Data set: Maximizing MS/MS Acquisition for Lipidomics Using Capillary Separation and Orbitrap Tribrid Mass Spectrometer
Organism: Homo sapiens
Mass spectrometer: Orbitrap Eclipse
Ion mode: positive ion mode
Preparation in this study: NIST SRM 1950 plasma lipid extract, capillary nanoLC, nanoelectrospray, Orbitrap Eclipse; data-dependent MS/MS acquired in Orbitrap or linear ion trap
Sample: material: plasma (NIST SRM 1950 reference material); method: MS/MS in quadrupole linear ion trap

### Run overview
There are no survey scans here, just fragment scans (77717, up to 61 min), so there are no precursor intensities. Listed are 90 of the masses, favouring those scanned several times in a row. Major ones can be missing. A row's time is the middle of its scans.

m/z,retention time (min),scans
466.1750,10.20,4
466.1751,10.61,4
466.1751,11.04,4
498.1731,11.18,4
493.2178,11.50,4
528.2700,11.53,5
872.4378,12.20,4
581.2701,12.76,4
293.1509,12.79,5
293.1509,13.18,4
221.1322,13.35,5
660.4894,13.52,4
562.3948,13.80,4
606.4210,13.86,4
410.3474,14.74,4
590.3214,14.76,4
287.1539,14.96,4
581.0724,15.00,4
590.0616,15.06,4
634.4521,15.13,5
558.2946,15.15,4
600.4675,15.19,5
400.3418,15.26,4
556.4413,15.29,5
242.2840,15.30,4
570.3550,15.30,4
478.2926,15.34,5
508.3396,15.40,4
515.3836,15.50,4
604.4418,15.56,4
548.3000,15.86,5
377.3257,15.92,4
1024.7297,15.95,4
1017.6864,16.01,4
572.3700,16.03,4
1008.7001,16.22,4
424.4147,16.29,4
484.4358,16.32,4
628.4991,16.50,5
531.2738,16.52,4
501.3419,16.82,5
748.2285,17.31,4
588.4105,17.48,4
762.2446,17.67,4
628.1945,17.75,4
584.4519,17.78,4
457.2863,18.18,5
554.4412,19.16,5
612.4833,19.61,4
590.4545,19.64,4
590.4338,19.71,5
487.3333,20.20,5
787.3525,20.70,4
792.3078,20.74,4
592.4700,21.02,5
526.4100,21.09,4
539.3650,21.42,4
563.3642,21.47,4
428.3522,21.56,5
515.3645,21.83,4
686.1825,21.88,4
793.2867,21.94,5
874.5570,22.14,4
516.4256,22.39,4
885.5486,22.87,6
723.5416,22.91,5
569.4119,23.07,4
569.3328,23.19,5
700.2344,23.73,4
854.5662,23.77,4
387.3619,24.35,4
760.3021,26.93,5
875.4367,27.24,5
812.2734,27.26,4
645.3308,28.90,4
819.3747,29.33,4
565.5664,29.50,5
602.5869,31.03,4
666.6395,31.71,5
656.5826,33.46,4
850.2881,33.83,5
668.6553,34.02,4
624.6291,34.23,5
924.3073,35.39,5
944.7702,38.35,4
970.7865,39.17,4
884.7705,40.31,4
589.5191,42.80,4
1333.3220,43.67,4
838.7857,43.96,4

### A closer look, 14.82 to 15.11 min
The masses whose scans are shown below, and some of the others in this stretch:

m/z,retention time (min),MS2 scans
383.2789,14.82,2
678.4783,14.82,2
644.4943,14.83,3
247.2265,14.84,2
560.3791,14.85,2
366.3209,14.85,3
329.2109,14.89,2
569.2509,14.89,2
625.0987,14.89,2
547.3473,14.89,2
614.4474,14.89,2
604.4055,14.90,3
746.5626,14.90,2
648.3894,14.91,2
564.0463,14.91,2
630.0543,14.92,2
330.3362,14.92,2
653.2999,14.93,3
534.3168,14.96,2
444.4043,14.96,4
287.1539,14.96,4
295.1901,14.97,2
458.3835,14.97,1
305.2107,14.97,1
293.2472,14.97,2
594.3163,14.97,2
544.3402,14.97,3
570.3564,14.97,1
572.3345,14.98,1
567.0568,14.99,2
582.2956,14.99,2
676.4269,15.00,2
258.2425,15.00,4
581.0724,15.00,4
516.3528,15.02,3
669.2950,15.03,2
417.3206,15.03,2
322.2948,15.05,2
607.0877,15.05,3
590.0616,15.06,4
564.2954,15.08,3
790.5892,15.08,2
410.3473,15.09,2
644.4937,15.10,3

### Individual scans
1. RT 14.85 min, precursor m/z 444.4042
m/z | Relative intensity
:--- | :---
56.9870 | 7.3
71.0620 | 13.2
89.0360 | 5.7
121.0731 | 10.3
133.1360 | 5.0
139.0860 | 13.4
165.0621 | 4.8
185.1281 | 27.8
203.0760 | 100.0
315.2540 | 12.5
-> Ion formula C26H54NO4+; adduct and structure open. This scan alone may not settle the call. Much of the strong signal is not assigned to this ion.

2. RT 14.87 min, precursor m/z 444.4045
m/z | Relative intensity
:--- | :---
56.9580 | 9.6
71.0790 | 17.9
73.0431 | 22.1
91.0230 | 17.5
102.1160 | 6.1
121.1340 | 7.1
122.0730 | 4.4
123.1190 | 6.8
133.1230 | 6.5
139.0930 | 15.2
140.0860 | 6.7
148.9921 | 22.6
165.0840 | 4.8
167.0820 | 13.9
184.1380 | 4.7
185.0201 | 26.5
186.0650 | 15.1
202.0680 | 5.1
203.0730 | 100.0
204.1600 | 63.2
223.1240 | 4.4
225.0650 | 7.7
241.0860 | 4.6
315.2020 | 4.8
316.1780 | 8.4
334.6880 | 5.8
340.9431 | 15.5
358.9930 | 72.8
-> Tentative composition C26H54NO4+. Much of the strong signal is not assigned to this ion.

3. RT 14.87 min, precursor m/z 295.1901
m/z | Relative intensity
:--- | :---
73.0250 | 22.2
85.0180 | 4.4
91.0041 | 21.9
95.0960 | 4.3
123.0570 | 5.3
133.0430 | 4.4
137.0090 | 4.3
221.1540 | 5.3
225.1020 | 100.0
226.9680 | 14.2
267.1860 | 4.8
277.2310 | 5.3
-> Likely siloxane background ion. This scan alone may not settle the call. Confidence 0.93.

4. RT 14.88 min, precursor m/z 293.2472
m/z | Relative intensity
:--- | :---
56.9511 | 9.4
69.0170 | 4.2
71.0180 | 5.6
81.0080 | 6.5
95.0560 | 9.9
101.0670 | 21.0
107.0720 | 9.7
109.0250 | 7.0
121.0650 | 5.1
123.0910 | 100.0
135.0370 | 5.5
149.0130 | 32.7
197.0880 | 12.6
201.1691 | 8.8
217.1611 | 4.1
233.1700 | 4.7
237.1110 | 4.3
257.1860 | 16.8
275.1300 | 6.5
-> Ion formula C19H33O2+; adduct and structure open. This scan alone may not settle the call. Much of the strong signal is not assigned to this ion.

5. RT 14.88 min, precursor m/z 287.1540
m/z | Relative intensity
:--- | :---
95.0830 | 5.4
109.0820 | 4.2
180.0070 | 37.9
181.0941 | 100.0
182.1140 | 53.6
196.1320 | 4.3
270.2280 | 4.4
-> Tentative composition C20H19N2+. This scan alone may not settle the call. Much of the strong signal is not assigned to this ion.

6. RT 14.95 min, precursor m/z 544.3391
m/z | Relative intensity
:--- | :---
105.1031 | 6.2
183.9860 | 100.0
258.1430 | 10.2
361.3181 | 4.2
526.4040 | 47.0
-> Ion formula C28H51NO7P+; adduct and structure open. This scan alone may not settle the call.

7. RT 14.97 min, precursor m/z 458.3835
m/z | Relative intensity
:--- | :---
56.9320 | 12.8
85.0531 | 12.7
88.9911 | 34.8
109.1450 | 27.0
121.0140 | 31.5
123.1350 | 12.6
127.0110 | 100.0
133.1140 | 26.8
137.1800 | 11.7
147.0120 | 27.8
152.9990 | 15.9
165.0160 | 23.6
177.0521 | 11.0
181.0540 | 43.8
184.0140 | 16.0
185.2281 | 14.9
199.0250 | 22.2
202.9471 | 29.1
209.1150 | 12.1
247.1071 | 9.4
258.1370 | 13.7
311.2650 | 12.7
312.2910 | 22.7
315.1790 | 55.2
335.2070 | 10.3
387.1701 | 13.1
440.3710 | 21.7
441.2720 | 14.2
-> Losses from the precursor: H2O to 440.3710.

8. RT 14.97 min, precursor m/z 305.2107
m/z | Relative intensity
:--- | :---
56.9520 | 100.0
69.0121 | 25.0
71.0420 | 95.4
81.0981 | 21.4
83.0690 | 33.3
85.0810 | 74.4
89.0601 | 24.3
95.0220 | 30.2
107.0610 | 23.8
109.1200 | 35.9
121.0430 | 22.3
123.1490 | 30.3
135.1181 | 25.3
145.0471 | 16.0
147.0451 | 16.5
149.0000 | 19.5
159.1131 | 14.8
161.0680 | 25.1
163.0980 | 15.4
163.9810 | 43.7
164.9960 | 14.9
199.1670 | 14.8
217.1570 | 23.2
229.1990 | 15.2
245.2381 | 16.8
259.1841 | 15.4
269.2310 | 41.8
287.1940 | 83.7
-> Tentative composition C19H29O3+. Much of the strong signal is not assigned to this ion.

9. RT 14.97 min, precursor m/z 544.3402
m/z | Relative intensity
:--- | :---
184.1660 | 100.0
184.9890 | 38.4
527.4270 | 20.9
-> Ion formula C28H51NO7P+; adduct and structure open. This scan alone may not settle the call. Much of the strong signal is not assigned to this ion.

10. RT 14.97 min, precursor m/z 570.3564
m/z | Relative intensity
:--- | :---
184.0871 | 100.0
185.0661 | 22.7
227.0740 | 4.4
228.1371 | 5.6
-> Ion formula C30H53NO7P+; adduct and structure open. Confidence 0.92. Likely class: Glycerophospholipids. This scan alone may not settle the call.
Assigned peaks: 184.0871: C13H12O+•; 228.1371: C15H18NO+

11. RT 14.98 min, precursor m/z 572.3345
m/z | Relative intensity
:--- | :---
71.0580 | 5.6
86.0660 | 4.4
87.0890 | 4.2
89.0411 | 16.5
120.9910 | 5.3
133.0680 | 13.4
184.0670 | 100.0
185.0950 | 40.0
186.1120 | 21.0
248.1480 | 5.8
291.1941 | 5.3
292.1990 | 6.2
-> Tentative composition C29H51NO8P+. Another ion of the same compound would help confirm this. Much of the strong signal is not assigned to this ion.

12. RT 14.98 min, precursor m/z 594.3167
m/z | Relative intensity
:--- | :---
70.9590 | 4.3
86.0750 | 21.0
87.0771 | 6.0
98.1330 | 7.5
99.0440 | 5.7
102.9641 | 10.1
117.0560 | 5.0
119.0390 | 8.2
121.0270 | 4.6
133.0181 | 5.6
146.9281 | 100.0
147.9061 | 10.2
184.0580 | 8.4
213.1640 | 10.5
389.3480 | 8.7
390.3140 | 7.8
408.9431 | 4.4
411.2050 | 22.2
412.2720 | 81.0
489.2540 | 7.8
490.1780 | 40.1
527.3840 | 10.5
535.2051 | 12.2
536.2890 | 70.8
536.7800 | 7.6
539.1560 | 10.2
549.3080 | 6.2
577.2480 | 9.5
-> Ion formula C29H50NNaO8P+; adduct and structure open. This scan alone may not settle the call. Much of the strong signal is not assigned to this ion.

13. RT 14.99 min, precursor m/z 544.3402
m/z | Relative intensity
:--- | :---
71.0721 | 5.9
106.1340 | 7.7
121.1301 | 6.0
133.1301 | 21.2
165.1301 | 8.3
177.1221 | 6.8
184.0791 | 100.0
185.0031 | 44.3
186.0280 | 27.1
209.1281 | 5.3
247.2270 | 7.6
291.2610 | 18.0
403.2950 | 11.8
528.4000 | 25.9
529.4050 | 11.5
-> Ion formula C28H51NO7P+; adduct and structure open. This scan alone may not settle the call. Much of the strong signal is not assigned to this ion.

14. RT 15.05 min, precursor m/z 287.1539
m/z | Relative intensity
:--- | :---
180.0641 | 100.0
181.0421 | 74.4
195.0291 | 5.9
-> Tentative composition C20H19N2+. This scan alone may not settle the call. Much of the strong signal is not assigned to this ion.

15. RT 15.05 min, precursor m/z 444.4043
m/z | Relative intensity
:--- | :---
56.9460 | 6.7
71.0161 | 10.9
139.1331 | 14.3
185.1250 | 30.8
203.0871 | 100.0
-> Ion formula C26H54NO4+; adduct and structure open. This scan alone may not settle the call.

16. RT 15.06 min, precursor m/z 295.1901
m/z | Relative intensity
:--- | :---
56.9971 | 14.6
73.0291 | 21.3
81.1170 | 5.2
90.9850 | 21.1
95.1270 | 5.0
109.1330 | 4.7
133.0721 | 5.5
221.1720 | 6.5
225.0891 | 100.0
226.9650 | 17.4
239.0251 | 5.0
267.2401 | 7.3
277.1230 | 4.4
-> Likely siloxane background ion. This scan alone may not settle the call. Confidence 0.93.

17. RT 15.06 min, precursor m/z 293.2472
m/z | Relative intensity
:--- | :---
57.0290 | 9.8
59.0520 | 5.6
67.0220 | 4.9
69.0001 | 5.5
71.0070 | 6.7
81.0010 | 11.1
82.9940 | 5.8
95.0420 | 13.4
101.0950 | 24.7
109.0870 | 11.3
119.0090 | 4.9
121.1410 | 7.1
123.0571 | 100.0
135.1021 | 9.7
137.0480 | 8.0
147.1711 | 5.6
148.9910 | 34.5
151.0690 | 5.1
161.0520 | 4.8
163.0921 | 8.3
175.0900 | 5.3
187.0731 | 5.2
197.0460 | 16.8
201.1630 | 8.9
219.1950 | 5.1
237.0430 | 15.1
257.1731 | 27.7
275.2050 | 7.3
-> Ion formula C19H33O2+; adduct and structure open. This scan alone may not settle the call. Much of the strong signal is not assigned to this ion.

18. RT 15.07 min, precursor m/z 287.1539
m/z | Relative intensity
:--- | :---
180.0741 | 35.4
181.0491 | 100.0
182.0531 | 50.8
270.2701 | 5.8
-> Tentative composition C20H19N2+. This scan alone may not settle the call. Much of the strong signal is not assigned to this ion.

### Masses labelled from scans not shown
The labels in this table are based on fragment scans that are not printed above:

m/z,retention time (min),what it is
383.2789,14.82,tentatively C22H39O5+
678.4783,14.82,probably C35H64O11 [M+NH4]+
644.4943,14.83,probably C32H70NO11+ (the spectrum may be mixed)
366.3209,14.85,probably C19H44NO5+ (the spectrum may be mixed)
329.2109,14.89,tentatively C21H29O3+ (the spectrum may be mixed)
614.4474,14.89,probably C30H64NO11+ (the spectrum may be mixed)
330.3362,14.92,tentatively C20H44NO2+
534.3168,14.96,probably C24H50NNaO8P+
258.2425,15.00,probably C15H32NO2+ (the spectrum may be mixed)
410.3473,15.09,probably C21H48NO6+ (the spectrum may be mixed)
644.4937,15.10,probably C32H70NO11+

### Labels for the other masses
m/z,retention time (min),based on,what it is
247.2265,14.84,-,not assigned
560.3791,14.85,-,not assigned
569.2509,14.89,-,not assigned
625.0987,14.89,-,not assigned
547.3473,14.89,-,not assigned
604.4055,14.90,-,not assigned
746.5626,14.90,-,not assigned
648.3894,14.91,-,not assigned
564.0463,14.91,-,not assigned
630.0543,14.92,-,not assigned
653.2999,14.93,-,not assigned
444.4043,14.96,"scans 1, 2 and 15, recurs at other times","probably C26H54NO4+ (the spectrum may be mixed) (perhaps background, or a peak's tail)"
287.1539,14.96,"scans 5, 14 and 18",tentatively C20H19N2+ (the spectrum may be mixed)
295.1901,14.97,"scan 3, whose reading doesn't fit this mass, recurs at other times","not assigned (perhaps background, or a peak's tail)"
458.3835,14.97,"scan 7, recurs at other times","not assigned (perhaps background, or a peak's tail)"
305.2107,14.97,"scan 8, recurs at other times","tentatively C19H29O3+ (the spectrum may be mixed) (perhaps background, or a peak's tail)"
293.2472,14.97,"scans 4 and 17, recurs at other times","probably C19H33O2+ (the spectrum may be mixed) (perhaps background, or a peak's tail)"
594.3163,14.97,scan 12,probably C29H50NNaO8P+ (the spectrum may be mixed)
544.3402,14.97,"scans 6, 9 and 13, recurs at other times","probably C28H51NO7P+ (perhaps background, or a peak's tail)"
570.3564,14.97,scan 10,probably C30H53NO7P+
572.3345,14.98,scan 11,tentatively C29H51NO8P+ (the spectrum may be mixed)
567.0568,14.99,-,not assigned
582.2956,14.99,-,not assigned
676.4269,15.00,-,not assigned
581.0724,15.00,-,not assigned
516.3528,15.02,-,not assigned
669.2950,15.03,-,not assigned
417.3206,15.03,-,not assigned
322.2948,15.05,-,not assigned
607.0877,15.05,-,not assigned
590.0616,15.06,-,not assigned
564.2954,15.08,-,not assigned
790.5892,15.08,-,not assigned